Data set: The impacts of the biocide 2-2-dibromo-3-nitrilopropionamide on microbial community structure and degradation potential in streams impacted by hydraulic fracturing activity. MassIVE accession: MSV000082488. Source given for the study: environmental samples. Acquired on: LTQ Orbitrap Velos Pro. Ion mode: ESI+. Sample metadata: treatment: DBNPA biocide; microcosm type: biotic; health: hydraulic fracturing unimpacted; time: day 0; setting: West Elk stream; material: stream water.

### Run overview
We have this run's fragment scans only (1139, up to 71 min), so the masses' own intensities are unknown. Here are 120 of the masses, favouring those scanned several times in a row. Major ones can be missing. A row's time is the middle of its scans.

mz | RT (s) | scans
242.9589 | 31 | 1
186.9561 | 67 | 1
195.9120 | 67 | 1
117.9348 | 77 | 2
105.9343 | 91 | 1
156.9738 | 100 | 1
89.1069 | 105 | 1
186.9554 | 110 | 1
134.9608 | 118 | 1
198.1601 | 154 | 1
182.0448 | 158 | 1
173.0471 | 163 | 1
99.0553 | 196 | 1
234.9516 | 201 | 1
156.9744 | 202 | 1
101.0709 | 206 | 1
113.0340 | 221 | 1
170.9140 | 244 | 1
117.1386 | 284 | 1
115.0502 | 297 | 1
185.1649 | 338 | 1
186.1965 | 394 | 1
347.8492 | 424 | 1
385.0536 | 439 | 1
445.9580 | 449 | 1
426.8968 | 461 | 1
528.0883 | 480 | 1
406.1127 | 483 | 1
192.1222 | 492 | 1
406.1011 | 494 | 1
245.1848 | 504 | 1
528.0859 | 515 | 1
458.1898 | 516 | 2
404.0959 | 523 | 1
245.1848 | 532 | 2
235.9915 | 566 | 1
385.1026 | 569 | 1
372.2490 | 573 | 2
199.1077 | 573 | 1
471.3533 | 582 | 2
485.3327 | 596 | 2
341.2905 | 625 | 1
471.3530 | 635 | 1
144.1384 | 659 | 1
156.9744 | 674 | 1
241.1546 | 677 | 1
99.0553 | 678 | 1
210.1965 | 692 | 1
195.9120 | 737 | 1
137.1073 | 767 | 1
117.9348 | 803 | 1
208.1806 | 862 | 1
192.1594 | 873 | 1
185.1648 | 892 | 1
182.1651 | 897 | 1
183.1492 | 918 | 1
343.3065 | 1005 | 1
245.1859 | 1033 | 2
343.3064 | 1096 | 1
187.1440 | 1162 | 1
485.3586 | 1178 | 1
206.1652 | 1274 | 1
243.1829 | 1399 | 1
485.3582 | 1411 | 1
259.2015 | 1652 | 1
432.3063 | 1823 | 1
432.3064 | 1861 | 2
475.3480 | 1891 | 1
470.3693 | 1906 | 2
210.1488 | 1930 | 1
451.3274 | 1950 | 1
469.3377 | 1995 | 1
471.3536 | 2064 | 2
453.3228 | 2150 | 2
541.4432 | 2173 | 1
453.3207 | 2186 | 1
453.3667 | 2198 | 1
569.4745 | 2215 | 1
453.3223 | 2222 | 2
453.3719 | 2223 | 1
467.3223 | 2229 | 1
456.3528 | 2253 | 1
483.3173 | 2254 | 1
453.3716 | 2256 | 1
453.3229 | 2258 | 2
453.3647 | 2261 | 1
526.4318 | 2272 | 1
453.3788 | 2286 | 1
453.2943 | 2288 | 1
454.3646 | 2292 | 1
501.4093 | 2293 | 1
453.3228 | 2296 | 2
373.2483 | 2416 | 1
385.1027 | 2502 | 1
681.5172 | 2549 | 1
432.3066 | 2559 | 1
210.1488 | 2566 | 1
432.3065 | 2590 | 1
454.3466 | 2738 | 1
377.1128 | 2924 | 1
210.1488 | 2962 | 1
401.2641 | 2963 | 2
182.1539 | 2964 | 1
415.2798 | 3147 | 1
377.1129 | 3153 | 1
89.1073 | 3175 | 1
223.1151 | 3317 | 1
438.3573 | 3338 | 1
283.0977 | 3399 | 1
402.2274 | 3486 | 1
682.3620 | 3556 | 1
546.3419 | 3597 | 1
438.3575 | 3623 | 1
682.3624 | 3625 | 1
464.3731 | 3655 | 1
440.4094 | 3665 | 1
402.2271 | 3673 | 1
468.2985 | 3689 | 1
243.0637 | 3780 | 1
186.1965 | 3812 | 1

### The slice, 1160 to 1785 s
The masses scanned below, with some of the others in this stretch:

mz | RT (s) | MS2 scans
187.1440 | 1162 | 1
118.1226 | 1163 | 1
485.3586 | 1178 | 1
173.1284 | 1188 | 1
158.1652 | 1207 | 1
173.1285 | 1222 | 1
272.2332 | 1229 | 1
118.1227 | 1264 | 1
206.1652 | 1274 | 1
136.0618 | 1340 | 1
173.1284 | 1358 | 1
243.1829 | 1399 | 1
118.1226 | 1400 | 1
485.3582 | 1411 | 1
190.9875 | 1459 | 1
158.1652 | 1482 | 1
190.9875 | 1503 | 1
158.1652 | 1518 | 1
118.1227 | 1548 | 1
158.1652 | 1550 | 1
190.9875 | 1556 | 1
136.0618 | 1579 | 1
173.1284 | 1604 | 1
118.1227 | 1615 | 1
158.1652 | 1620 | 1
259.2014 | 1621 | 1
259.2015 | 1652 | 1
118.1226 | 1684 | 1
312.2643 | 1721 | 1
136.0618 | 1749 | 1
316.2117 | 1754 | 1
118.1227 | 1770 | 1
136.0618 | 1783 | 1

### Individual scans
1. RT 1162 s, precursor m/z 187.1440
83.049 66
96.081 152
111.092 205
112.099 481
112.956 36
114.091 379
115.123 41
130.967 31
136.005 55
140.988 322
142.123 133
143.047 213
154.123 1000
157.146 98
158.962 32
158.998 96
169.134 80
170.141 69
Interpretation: Ion C9H19N2O2+, likely [M+H]+ of C9H18N2O2; structure open.

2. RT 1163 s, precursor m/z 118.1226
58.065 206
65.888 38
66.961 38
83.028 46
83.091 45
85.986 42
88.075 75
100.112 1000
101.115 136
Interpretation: Ion C6H16NO+, likely [M+H]+ of C6H15NO; structure open.
Peaks: 58.065 = C3H8N+ (C3H8O lost); 88.075 = C4H10NO+ (C2H6 lost); 100.112 = C6H14N+ (H2O lost)

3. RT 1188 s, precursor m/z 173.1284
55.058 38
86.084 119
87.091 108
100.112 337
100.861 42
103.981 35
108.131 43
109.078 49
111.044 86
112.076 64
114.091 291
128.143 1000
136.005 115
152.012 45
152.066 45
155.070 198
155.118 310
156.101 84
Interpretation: Ion C8H17N2O2+, likely [M+H]+ of C8H16N2O2; structure open. Much of the strong signal is not assigned to this ion.

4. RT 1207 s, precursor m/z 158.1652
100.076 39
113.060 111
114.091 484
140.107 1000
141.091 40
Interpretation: Ion formula probably C8H20N3+. The call may need more than this one scan. Much of the strong signal is not assigned to this ion.

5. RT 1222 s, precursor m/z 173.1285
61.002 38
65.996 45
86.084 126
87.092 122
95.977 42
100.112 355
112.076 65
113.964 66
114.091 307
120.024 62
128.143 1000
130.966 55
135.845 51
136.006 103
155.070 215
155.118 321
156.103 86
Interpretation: Ion C8H17N2O2+, likely [M+H]+ of C8H16N2O2; structure open. Much of the strong signal is not assigned to this ion.

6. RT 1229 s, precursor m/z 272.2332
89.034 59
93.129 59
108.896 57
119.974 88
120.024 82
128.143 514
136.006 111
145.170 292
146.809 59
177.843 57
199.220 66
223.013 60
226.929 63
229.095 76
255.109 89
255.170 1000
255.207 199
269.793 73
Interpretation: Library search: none. No confident formula. Neutral losses: NH3 to 255.207. By mass alone: 145.170 C8H21N2+, 128.143 C8H18N+.

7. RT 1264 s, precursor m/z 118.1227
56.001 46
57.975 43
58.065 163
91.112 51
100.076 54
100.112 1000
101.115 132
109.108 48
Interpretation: Ion formula probably C6H16NO+. The call may need more than this one scan.
Peaks: 58.065 = C3H8N+ (C3H8O lost); 100.112 = C6H14N+ (H2O lost)

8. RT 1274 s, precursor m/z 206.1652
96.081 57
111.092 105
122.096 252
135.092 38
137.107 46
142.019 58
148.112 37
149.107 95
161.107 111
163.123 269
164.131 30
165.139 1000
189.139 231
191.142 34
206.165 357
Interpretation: Composition C12H20N3+; not identified further.
Peaks: 96.081 = C6H10N+ (C6H10N2 lost); 111.092 = C6H11N2+ (C6H9N lost); 122.096 = C8H12N+ (C4H8N2 lost); 137.107 = C8H13N2+ (C4H7N lost); 149.107 = C9H13N2+ (C3H7N lost); 161.107 = C10H13N2+ (C2H7N lost); 163.123 = C10H15N2+ (C2H5N lost); 165.139 = C10H17N2+ (C2H3N lost); 189.139 = C12H17N2+ (NH3 lost); 206.165 = precursor

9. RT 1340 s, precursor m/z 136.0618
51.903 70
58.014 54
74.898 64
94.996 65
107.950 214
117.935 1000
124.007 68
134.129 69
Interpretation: Ion formula probably C5H6N5+. Much of the strong signal is not assigned to this ion.

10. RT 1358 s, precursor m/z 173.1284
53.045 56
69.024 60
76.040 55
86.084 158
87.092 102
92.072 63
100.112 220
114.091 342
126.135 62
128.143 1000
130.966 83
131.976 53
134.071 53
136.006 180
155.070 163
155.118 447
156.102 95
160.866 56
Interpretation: Ion C8H17N2O2+, likely [M+H]+ of C8H16N2O2; structure open. Much of the strong signal is not assigned to this ion.

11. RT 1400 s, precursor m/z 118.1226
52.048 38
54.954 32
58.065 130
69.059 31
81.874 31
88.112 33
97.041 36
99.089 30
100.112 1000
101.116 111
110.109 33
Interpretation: Ion formula probably C6H16NO+. The call may need more than this one scan.
Peaks: 58.065 = C3H8N+ (C3H8O lost); 100.112 = C6H14N+ (H2O lost)

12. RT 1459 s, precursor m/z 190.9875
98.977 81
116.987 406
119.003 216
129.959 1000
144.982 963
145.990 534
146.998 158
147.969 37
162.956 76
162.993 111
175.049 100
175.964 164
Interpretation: Likely iron adduct ion: FeC4H9NO4+.

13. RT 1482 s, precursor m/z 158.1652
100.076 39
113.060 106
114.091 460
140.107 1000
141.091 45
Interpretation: Ion formula probably C8H20N3+. Another ion of the same compound would help confirm this. Much of the strong signal is not assigned to this ion.

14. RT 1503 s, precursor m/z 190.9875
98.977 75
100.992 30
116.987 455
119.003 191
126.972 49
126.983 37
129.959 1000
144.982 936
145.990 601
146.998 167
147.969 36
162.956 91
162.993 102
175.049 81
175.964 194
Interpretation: Likely iron adduct ion: FeC4H9NO4+.

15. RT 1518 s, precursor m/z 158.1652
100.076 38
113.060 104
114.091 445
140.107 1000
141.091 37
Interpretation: Ion formula probably C8H20N3+. The call may need more than this one scan. Much of the strong signal is not assigned to this ion.

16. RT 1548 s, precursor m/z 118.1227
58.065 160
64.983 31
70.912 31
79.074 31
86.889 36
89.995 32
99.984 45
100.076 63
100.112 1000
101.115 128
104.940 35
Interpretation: Ion formula probably C6H16NO+. The call may need more than this one scan.
Peaks: 58.065 = C3H8N+ (C3H8O lost); 100.112 = C6H14N+ (H2O lost)

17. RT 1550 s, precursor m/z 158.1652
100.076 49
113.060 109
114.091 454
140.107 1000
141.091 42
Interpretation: Ion formula probably C8H20N3+. The call may need more than this one scan. Much of the strong signal is not assigned to this ion.

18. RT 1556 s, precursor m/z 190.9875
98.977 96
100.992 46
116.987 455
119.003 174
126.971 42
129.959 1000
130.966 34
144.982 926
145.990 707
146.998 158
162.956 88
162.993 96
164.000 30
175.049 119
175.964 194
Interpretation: Likely iron adduct ion: FeC4H9NO4+.

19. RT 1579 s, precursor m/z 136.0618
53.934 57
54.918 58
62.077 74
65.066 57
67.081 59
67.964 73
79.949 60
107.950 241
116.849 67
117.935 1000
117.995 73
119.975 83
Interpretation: Ion formula probably C5H6N5+. Much of the strong signal is not assigned to this ion.

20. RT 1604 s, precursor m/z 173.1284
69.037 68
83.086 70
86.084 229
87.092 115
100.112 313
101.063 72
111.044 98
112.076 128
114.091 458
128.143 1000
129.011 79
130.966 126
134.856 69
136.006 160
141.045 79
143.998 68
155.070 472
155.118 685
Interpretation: Ion C8H17N2O2+, likely [M+H]+ of C8H16N2O2; structure open.
Peaks: 83.086 = C6H11+ (C2H6N2O2 lost); 87.092 = C4H11N2+ (C4H6O2 lost); 100.112 = C6H14N+ (C2H3NO2 lost); 112.076 = C6H10NO+ (C2H7NO lost); 114.091 = C6H12NO+ (C2H5NO lost); 155.118 = C8H15N2O+ (H2O lost)

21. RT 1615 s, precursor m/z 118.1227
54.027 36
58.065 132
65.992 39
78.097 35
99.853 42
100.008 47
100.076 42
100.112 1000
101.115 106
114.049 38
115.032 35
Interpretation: Ion formula probably C6H16NO+. The call may need more than this one scan.
Peaks: 58.065 = C3H8N+ (C3H8O lost); 100.112 = C6H14N+ (H2O lost)

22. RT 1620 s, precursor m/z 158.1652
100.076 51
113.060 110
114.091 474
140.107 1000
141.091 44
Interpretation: Ion formula probably C8H20N3+. Another ion of the same compound would help confirm this. Much of the strong signal is not assigned to this ion.

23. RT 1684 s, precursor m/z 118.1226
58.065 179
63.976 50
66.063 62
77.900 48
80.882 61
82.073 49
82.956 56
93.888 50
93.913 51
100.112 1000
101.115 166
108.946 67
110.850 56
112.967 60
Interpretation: Ion formula probably C6H16NO+. The call may need more than this one scan.
Peaks: 58.065 = C3H8N+ (C3H8O lost); 100.112 = C6H14N+ (H2O lost)

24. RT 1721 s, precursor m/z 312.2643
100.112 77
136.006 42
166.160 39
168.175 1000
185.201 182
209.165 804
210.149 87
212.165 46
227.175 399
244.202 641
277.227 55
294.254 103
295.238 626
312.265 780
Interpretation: Ion C17H34N3O2+, likely [M+H]+ of C17H33N3O2; structure open.
Peaks: 100.112 = C6H14N+; 168.175 = C11H22N+ (C6H12N2O2 lost); 185.201 = C11H25N2+ (C6H9NO2 lost); 209.165 = C12H21N2O+ (C5H13NO lost); 210.149 = C12H20NO2+ (C5H14N2 lost); 212.165 = C12H22NO2+ (C5H12N2 lost); 227.175 = C12H23N2O2+ (C5H11N lost); 244.202 = C12H26N3O2+ (C5H8 lost); 277.227 = C17H29N2O+ (H2O + NH3 lost); 294.254 = C17H32N3O+ (H2O lost); 295.238 = C17H31N2O2+ (NH3 lost); 312.265 = precursor

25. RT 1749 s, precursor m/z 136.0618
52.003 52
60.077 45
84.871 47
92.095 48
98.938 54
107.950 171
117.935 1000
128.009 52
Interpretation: Ion formula probably C5H6N5+. Much of the strong signal is not assigned to this ion.

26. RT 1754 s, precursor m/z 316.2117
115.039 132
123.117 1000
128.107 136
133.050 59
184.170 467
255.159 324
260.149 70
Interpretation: Tentatively COC(=O)CCC(=O)OCCN1C(C)(C)CC(O)CC1(C)C or a related isomer (C16H29NO5, [M+H]+). Likely class: Fatty Acyls.
Peaks: 115.039 = C5H7O3+; 123.117 = C9H15+ (C7H15NO5 lost); 128.107 = C7H14NO+ (C9H16O4 lost); 133.050 = C5H9O4+ (C11H21NO lost); 184.170 = C11H22NO+ (C5H8O4 lost); 255.159 = C14H23O4+ (C2H7NO lost); 260.149 = C12H22NO5+ (C4H8 lost)
Possible structures for C16H29NO5 [M+H]+ (probability): COC(=O)CCC(=O)OCCN1C(C)(C)CC(O)CC1(C)C: 0.26; C=C(CC(=O)OC)OOCCN1C(C)(C)CC(O)CC1(C)C: 0.12; COC(=O)CCC(=O)OCCN1C(C)(C)CCC(O)C1(C)C: 0.04; none of these: 0.58

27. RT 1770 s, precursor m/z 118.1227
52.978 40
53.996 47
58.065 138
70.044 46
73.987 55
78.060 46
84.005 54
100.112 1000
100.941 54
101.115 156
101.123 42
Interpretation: Ion formula probably C6H16NO+. The call may need more than this one scan.
Peaks: 58.065 = C3H8N+ (C3H8O lost); 100.112 = C6H14N+ (H2O lost)

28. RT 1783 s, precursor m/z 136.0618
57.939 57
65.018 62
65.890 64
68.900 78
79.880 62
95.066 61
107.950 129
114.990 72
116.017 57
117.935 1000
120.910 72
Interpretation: Ion formula probably C5H6N5+. Much of the strong signal is not assigned to this ion.

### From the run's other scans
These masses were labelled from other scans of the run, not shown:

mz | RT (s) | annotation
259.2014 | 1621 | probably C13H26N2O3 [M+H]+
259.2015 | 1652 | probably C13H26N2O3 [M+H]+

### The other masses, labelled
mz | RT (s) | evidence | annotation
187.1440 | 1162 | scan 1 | probably C9H18N2O2 [M+H]+
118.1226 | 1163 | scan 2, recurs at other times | probably C6H15NO [M+H]+ (perhaps background, or a peak's tail)
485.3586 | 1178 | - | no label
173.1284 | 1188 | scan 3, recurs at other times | probably C8H16N2O2 [M+H]+ (the spectrum may be mixed) (perhaps background, or a peak's tail)
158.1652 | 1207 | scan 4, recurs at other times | tentatively C8H20N3+ (the spectrum may be mixed) (perhaps background, or a peak's tail)
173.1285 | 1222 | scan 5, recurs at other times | probably C8H16N2O2 [M+H]+ (the spectrum may be mixed) (perhaps background, or a peak's tail)
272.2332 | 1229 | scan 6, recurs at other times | no label (perhaps background, or a peak's tail)
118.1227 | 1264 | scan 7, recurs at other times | tentatively C6H16NO+ (perhaps background, or a peak's tail)
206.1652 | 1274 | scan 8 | C12H20N3+
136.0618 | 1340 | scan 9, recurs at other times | tentatively C5H6N5+ (the spectrum may be mixed) (perhaps background, or a peak's tail)
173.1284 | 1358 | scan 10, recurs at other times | probably C8H16N2O2 [M+H]+ (the spectrum may be mixed) (perhaps background, or a peak's tail)
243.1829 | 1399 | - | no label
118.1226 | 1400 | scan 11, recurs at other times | tentatively C6H16NO+ (perhaps background, or a peak's tail)
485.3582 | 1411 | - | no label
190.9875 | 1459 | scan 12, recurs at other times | probably an iron adduct ion (perhaps background, or a peak's tail)
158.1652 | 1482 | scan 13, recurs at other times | tentatively C8H20N3+ (the spectrum may be mixed) (perhaps background, or a peak's tail)
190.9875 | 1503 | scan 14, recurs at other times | probably an iron adduct ion (perhaps background, or a peak's tail)
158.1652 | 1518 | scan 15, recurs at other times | tentatively C8H20N3+ (the spectrum may be mixed) (perhaps background, or a peak's tail)
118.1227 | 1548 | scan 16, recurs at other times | tentatively C6H16NO+ (perhaps background, or a peak's tail)
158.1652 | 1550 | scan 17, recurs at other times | tentatively C8H20N3+ (the spectrum may be mixed) (perhaps background, or a peak's tail)
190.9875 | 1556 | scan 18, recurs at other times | probably an iron adduct ion (perhaps background, or a peak's tail)
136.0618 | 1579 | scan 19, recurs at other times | tentatively C5H6N5+ (the spectrum may be mixed) (perhaps background, or a peak's tail)
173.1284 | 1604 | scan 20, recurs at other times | probably C8H16N2O2 [M+H]+ (perhaps background, or a peak's tail)
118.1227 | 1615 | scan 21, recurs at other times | tentatively C6H16NO+ (perhaps background, or a peak's tail)
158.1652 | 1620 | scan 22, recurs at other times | tentatively C8H20N3+ (the spectrum may be mixed) (perhaps background, or a peak's tail)
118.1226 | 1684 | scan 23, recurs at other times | tentatively C6H16NO+ (perhaps background, or a peak's tail)
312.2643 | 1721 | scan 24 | probably C17H33N3O2 [M+H]+
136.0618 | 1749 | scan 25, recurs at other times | tentatively C5H6N5+ (the spectrum may be mixed) (perhaps background, or a peak's tail)
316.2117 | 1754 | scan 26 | tentatively COC(=O)CCC(=O)OCCN1C(C)(C)CC(O)CC1(C)C or an isomer, C16H29NO5 [M+H]+, usually a lab contaminant
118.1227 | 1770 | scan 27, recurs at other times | tentatively C6H16NO+ (perhaps background, or a peak's tail)
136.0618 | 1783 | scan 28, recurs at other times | tentatively C5H6N5+ (the spectrum may be mixed) (perhaps background, or a peak's tail)